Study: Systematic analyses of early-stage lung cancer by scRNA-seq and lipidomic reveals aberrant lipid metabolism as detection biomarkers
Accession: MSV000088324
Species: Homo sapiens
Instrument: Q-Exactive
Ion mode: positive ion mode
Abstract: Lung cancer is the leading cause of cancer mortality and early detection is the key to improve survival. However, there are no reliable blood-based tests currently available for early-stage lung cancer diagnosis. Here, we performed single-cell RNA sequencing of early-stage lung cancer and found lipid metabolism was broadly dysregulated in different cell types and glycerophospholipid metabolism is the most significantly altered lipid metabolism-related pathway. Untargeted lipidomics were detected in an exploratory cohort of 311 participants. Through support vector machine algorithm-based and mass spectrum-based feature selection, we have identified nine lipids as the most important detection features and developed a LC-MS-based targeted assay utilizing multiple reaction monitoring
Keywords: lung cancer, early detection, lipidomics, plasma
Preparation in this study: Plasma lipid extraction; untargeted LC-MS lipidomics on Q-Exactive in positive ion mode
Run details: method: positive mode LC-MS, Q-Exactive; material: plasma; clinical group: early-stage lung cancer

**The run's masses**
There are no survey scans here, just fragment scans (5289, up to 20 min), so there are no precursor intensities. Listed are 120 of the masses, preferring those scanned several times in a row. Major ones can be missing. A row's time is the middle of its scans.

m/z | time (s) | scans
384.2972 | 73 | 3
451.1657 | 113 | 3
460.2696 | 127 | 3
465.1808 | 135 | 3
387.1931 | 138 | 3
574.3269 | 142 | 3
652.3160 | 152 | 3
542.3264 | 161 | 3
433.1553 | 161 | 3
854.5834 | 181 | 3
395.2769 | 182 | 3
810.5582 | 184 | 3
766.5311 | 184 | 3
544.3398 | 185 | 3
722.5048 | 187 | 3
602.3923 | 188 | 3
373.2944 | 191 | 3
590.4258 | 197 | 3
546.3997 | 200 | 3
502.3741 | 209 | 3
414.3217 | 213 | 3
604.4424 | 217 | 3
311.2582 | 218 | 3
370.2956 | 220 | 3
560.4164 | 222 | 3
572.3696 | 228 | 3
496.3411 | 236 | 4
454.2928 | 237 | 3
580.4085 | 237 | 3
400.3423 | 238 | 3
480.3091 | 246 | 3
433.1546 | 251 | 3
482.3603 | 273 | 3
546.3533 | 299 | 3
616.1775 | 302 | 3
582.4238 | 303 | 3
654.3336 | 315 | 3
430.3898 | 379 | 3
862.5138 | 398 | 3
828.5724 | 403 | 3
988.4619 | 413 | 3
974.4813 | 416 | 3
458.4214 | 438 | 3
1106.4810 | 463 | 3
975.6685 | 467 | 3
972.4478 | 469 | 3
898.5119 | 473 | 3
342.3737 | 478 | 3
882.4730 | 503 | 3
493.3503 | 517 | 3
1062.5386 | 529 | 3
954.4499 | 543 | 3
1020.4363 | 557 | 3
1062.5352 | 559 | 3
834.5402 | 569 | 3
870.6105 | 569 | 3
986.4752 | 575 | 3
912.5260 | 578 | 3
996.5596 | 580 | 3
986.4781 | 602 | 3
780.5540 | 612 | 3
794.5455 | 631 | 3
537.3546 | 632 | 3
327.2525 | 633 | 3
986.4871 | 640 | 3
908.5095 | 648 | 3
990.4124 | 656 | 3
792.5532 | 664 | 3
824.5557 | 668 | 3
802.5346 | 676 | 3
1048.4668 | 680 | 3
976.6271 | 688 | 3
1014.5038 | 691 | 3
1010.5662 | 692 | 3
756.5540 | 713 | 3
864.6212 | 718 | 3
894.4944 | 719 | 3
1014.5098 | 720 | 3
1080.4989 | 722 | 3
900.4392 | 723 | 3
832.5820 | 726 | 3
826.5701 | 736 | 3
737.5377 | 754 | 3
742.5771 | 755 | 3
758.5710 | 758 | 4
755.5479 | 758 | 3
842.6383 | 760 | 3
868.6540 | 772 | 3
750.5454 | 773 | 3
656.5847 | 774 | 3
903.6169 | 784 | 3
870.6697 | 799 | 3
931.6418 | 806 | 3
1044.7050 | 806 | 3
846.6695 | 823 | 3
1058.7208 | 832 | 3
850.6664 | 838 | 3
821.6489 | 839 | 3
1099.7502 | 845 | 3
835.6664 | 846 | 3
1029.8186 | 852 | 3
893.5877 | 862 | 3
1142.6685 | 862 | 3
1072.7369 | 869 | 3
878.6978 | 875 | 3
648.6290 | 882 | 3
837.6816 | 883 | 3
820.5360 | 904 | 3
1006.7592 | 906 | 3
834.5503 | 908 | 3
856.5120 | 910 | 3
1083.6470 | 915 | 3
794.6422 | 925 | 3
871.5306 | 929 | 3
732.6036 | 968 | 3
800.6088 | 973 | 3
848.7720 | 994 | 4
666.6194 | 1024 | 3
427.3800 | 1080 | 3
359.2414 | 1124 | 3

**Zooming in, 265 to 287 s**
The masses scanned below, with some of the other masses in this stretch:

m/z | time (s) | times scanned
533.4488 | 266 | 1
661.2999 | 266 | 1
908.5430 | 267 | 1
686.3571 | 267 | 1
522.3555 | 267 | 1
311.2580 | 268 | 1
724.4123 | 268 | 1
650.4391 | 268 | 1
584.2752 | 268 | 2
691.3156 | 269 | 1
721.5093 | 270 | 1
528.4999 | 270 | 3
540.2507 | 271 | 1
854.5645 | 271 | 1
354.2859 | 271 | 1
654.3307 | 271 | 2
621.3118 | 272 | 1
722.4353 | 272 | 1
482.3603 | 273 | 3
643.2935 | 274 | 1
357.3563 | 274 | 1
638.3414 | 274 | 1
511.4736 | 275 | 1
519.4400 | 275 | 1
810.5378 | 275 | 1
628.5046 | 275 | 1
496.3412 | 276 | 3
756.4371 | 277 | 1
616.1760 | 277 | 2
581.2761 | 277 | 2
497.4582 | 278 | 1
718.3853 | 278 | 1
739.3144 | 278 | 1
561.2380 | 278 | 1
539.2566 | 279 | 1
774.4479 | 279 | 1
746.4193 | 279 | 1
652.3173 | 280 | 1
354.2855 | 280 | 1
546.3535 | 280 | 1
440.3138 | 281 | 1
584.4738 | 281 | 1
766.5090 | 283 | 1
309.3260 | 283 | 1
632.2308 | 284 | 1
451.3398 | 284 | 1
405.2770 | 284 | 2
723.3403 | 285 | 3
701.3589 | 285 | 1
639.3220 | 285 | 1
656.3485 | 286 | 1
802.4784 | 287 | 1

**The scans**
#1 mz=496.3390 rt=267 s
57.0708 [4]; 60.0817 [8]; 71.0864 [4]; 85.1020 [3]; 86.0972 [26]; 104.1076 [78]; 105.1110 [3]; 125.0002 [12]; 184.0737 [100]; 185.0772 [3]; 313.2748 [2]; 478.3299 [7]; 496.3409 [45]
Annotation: Fragments are those of a lysophosphatidylcholine. Mass fits LPC 16:0, C24H50NO7P, as [M+H]+.
Annotated peaks:
  57.0708 C4H9+
  60.0817 C3H10N+
  86.0972 C5H12N+
  104.1076 C5H14NO+
  125.0002 C2H6O4P+
  478.3299 C24H49NO6P+ loss of H2O
  496.3409 C24H51NO7P+ precursor

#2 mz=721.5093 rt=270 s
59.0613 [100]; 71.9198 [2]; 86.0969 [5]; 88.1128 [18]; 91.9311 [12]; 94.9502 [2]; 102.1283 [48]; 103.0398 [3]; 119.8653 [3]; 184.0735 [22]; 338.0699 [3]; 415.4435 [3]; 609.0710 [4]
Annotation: Ion formula probably C36H74NaO12+. Another ion of the same compound would help confirm this. Much of the strong signal is not assigned to this ion.

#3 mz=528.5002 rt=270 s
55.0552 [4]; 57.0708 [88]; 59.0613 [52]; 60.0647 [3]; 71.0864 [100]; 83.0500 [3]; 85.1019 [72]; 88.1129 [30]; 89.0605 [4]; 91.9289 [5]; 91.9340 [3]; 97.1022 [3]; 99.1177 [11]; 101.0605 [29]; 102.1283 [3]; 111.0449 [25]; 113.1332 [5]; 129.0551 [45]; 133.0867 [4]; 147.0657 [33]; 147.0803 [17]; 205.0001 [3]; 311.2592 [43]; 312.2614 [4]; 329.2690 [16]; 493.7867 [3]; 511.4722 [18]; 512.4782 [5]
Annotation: The ion is C32H66NO4+. Likely class: Fatty Acyls.
Annotated peaks:
  55.0552 C4H7+
  57.0708 C4H9+
  71.0864 C5H11+
  85.1019 C6H13+
  99.1177 C7H15+
  101.0605 C5H9O2+
  111.0449 C6H7O2+
  113.1332 C8H17+
  129.0551 C6H9O3+
  147.0657 C6H11O4+
  147.0803 C10H11O+
  329.2690 C19H37O4+
  511.4722 C32H63O4+ loss of NH3

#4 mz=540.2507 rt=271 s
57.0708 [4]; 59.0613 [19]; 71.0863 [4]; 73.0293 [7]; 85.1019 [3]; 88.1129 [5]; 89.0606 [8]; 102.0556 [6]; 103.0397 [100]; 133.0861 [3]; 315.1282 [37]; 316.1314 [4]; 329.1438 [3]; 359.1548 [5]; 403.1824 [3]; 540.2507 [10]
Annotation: Ion formula probably C25H44Cl2NO7+.
Annotated peaks:
  57.0708 C4H9+
  73.0293 C3H5O2+
  103.0397 C4H7O3+
  315.1282 C17H25Cl2O+
  359.1548 C19H29Cl2O2+
  540.2507 C25H44Cl2NO7+ precursor

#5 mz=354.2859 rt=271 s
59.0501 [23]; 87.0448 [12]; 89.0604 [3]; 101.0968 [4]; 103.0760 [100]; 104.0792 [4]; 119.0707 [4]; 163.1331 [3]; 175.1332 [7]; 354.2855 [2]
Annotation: C17H40NO6+; most likely C17H36O6 as [M+NH4]+. No structure assigned. Likely class: Organooxygen compounds.
Candidates for C17H36O6 [M+NH4]+, with the chance of each:
  CCCCOCCOCCOCOCCOCCOCCCC, p=42%
  other, p=58%
Annotated peaks:
  59.0501 C3H7O+
  87.0448 C4H7O2+
  103.0760 C5H11O2+
  175.1332 C9H19O3+
  354.2855 C17H40NO6+ precursor

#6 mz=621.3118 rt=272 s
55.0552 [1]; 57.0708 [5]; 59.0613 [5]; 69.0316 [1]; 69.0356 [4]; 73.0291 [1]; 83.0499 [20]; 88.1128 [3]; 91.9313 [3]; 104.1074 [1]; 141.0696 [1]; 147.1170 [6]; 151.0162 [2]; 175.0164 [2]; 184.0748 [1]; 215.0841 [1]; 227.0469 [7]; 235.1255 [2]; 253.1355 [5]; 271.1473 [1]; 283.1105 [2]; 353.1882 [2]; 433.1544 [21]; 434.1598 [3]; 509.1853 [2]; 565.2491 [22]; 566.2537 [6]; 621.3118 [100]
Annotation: Ion formula probably C33H51O7P2+.
Annotated peaks:
  57.0708 C4H9+
  83.0499 C5H7O+
  147.1170 C11H15+
  151.0162 C4H8O4P+
  175.0164 C6H8O4P+
  227.0469 C10H12O4P+
  283.1105 C14H20O4P+
  353.1882 C19H30O4P+
  433.1544 C19H31O7P2+
  509.1853 C25H35O7P2+
  565.2491 C29H43O7P2+ loss of C4H8
  621.3118 C33H51O7P2+ precursor

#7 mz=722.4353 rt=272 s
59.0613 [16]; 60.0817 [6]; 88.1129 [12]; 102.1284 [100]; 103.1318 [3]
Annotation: Low-mass fragments fit 102.1284 C6H16N+, 88.1129 C5H14N+, 60.0817 C3H10N+, 59.0613 C2H7N2+.

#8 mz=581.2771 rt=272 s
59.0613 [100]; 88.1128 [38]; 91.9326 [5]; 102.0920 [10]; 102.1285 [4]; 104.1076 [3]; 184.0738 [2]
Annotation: Low-mass fragments fit 88.1128 C5H14N+, 59.0613 C2H7N2+.

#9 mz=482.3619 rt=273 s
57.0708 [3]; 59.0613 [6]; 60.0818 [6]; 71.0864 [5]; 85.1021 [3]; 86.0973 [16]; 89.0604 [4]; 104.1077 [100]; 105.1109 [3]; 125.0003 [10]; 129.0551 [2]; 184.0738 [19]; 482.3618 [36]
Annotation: C24H52NO6P, seen as [M+H]+: LPC O-16:0. The spectrum gives chain length, not branching or attachment site.
Annotated peaks:
  57.0708 C4H9+
  60.0818 C3H10N+
  71.0864 C5H11+
  85.1021 C6H13+
  86.0973 C5H12N+
  104.1077 C5H14NO+
  125.0003 C2H6O4P+
  482.3618 C24H53NO6P+ precursor

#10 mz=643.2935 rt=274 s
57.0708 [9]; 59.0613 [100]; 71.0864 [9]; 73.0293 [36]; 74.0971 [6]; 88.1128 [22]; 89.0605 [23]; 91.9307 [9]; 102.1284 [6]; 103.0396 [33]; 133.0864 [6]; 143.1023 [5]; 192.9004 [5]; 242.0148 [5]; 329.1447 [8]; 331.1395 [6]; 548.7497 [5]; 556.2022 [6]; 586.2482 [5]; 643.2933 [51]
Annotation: Low-mass fragments fit 103.0396 C4H7O3+, 102.1284 C6H16N+, 89.0605 C4H9O2+, 88.1128 C5H14N+, 74.0971 C4H12N+, 73.0293 C3H5O2+, 71.0864 C5H11+, 59.0613 C2H7N2+, 57.0708 C4H9+. Ranked ion formulas (unconfirmed): C26H47N2O16+ 0.08.

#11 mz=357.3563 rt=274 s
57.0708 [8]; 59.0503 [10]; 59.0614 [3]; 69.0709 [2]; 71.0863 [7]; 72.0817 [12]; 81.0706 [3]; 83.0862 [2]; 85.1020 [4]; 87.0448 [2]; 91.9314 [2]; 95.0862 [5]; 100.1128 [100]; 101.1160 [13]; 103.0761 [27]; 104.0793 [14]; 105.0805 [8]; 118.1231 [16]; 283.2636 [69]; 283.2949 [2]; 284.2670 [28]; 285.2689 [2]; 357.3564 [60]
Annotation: Low-mass fragments fit 118.1231 C6H16NO+, 100.1128 C6H14N+, 95.0862 C7H11+, 72.0817 C4H10N+, 71.0863 C5H11+, 59.0503 C3H7O+, 57.0708 C4H9+.

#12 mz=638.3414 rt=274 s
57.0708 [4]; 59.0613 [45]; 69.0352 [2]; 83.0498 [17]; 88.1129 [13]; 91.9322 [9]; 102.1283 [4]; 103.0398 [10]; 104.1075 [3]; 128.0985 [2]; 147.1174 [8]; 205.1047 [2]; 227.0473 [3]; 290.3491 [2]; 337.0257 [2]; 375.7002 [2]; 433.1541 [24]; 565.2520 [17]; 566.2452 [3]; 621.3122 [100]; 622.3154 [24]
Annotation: Low-mass fragments fit 147.1174 C11H15+, 103.0398 C4H7O3+, 88.1129 C5H14N+, 59.0613 C2H7N2+. Ranked ion formulas (unconfirmed): C30H48N5O10+ 0.22; C36H46F2N3O5+ 0.10; C39H45FN3O4+ 0.09.

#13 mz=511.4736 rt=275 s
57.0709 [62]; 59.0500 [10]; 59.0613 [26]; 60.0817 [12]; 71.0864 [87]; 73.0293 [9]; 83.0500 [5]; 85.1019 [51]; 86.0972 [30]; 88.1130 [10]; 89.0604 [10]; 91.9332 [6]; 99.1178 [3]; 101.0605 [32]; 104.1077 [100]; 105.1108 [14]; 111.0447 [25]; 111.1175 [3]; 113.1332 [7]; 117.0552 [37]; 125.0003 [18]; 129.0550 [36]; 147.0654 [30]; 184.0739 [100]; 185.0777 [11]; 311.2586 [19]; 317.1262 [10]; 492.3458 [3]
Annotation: Low-mass fragments fit 117.0552 C5H9O3+, 113.1332 C8H17+, 104.1077 C5H14NO+, 89.0604 C4H9O2+, 88.1130 C5H14N+, 86.0972 C5H12N+, 85.1019 C6H13+, 73.0293 C3H5O2+, 71.0864 C5H11+, 60.0817 C3H10N+, 59.0613 C2H7N2+, 59.0500 C3H7O+, 57.0709 C4H9+.

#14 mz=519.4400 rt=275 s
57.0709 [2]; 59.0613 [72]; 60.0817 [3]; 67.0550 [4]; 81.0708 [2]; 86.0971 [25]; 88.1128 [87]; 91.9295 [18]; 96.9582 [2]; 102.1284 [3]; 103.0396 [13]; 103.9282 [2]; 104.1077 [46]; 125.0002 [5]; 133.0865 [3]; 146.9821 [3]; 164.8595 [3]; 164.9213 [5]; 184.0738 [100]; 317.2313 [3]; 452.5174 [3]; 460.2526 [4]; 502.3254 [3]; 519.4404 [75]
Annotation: Low-mass fragments fit 104.1077 C5H14NO+, 103.0396 C4H7O3+, 88.1128 C5H14N+, 86.0971 C5H12N+, 59.0613 C2H7N2+.

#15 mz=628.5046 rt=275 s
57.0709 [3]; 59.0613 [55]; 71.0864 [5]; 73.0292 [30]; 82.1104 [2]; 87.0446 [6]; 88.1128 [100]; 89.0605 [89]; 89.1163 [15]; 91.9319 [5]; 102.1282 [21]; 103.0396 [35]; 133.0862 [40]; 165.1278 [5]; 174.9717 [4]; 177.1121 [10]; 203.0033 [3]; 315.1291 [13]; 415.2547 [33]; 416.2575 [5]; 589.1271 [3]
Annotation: Low-mass fragments fit 103.0396 C4H7O3+, 102.1282 C6H16N+, 89.0605 C4H9O2+, 88.1128 C5H14N+, 87.0446 C4H7O2+, 73.0292 C3H5O2+, 59.0613 C2H7N2+.

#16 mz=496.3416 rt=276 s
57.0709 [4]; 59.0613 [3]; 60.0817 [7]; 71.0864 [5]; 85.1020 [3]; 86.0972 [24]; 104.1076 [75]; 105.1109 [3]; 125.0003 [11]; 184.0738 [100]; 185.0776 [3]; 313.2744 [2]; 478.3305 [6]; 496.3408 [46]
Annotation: lysophosphatidylcholine; LPC 16:0; C24H50NO7P; [M+H]+. The spectrum gives chain length, not branching or attachment site.
Annotated peaks:
  60.0817 C3H10N+
  71.0864 C5H11+
  86.0972 C5H12N+
  104.1076 C5H14NO+
  125.0003 C2H6O4P+
  478.3305 C24H49NO6P+ loss of H2O
  496.3408 C24H51NO7P+ precursor

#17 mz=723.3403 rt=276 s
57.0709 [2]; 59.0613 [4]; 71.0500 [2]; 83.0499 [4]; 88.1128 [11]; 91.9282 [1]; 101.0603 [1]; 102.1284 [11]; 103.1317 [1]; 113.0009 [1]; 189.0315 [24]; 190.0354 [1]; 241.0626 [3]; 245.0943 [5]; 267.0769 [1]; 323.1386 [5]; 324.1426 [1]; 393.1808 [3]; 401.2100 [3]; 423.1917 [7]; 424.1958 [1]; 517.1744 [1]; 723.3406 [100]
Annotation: C35H58NaO10P2+; most likely C35H58O10P2 as [M+Na]+. No structure assigned. Another ion of the same compound would help confirm this.
Annotated peaks:
  57.0709 C4H9+
  71.0500 C4H7O+
  83.0499 C5H7O+
  101.0603 C5H9O2+
  723.3406 C35H58NaO10P2+ precursor

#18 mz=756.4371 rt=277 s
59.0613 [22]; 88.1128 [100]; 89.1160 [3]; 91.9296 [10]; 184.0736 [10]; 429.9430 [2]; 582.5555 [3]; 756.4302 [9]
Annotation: Low-mass fragments fit 88.1128 C5H14N+, 59.0613 C2H7N2+.

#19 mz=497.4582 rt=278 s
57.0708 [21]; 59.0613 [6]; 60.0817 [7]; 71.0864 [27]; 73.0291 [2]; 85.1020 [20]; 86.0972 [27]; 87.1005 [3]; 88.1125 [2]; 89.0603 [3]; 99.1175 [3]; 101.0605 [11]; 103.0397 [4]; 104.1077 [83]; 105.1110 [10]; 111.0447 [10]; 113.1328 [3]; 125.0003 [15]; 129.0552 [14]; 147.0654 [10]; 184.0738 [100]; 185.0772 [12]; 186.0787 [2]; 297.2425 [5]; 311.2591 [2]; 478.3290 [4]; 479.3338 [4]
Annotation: Low-mass fragments fit 104.1077 C5H14NO+, 86.0972 C5H12N+, 85.1020 C6H13+, 71.0864 C5H11+, 60.0817 C3H10N+, 59.0613 C2H7N2+, 57.0708 C4H9+.

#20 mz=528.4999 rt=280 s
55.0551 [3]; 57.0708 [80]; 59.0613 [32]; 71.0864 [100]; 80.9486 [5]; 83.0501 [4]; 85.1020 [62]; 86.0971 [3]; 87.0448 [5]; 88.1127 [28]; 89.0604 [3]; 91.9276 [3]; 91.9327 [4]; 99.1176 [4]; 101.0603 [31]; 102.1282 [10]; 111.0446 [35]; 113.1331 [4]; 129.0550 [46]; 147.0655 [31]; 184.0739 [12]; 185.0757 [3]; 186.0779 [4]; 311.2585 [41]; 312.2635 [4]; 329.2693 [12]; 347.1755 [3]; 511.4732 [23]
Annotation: The ion is C32H66NO4+. Likely class: Fatty Acyls.
Annotated peaks:
  57.0708 C4H9+
  71.0864 C5H11+
  85.1020 C6H13+
  87.0448 C4H7O2+
  101.0603 C5H9O2+
  111.0446 C6H7O2+
  129.0550 C6H9O3+
  147.0655 C6H11O4+
  329.2693 C19H37O4+
  511.4732 C32H63O4+ loss of NH3

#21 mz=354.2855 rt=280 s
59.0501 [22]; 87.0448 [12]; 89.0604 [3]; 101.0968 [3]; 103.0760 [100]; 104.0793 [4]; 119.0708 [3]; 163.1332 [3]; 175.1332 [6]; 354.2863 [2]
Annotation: C17H40NO6+; most likely C17H36O6 as [M+NH4]+. No structure assigned.
Candidates for C17H36O6 [M+NH4]+, with the chance of each:
  CCCCOCCOCCOCOCCOCCOCCCC, p=42%
  other, p=58%
Annotated peaks:
  59.0501 C3H7O+
  87.0448 C4H7O2+
  103.0760 C5H11O2+
  175.1332 C9H19O3+
  354.2863 C17H40NO6+ precursor

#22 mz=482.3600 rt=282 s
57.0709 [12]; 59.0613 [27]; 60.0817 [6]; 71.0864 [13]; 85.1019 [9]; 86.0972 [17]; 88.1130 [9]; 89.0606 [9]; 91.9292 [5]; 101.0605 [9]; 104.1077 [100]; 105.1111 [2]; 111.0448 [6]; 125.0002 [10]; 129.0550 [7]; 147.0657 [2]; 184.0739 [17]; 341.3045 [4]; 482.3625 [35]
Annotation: Level 3: C24H52NO6P | [M+H]+ | LPC O-16:0 or isomer.
Annotated peaks:
  57.0709 C4H9+
  60.0817 C3H10N+
  71.0864 C5H11+
  85.1019 C6H13+
  86.0972 C5H12N+
  104.1077 C5H14NO+
  125.0002 C2H6O4P+
  482.3625 C24H53NO6P+ precursor

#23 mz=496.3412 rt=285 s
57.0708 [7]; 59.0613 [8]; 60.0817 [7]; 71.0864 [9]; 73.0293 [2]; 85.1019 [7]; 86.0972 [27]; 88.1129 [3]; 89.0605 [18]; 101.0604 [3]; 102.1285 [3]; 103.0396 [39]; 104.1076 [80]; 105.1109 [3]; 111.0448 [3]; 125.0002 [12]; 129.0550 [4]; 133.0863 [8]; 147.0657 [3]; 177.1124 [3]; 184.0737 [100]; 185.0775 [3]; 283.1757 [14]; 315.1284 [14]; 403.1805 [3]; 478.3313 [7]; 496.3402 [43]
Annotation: lysophosphatidylcholine; LPC 16:0; C24H50NO7P; [M+H]+. Branching and the place of the chain on the backbone are not determined.
Annotated peaks:
  57.0708 C4H9+
  60.0817 C3H10N+
  71.0864 C5H11+
  85.1019 C6H13+
  86.0972 C5H12N+
  103.0396 C4H7O3+
  104.1076 C5H14NO+
  125.0002 C2H6O4P+
  478.3313 C24H49NO6P+ loss of H2O
  496.3402 C24H51NO7P+ precursor

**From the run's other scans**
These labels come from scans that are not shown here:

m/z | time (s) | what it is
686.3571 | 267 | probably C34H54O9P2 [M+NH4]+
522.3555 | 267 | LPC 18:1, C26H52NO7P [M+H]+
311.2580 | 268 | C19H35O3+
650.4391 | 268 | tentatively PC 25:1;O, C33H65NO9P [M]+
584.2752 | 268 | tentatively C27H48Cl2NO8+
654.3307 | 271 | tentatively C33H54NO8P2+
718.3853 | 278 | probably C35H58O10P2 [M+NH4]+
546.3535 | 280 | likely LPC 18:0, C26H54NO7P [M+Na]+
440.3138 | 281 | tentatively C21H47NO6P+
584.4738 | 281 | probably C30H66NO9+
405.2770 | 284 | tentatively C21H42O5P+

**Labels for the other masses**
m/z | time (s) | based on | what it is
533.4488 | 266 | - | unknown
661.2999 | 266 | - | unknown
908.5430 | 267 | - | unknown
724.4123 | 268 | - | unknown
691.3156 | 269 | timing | probably [M+Na]+ of the molecule that gives 686.3571 (C34H54O9P2)
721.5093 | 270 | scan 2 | tentatively C36H74NaO12+ (the spectrum may be mixed)
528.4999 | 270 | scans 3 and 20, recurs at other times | C32H66NO4+ (perhaps background, or a peak's tail)
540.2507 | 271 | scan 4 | tentatively C25H44Cl2NO7+
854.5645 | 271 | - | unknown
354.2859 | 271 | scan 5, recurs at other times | probably C17H36O6 [M+NH4]+ (perhaps background, or a peak's tail)
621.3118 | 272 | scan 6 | tentatively C33H51O7P2+
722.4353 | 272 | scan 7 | unknown
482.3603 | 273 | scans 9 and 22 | putatively LPC O-16:0, C24H52NO6P [M+H]+
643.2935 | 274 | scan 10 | unknown
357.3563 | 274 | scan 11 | unknown
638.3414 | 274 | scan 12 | unknown
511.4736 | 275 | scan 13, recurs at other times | unknown (perhaps background, or a peak's tail)
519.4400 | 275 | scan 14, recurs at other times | unknown (perhaps background, or a peak's tail)
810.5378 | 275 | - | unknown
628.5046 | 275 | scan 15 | unknown
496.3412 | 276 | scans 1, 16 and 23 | LPC 16:0, C24H50NO7P [M+H]+
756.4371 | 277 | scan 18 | unknown
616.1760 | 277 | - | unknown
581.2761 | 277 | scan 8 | unknown
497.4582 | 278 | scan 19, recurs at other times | unknown (perhaps background, or a peak's tail)
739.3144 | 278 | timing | probably [M+K]+ of the molecule that gives 718.3853 (C35H58O10P2)
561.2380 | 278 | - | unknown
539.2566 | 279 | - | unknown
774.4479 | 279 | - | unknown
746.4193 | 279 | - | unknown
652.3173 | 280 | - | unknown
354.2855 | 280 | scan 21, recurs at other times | probably C17H36O6 [M+NH4]+ (perhaps background, or a peak's tail)
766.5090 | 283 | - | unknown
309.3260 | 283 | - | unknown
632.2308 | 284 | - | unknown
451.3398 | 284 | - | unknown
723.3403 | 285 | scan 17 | probably C35H58O10P2 [M+Na]+
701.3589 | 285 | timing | probably [M+H]+ of the molecule that gives 723.3403 (C35H58O10P2)
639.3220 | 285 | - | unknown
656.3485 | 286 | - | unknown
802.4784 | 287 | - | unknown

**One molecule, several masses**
- At 267 s, 2 masses probably come from one molecule, C34H54O9P2: 686.3571 [M+NH4]+ and 691.3156 [M+Na]+.
- At 278 s, 2 masses probably come from one molecule, C35H58O10P2: 718.3853 [M+NH4]+ and 739.3144 [M+K]+.
- At 285 s, 2 masses probably come from one molecule, C35H58O10P2: 723.3403 [M+Na]+ and 701.3589 [M+H]+.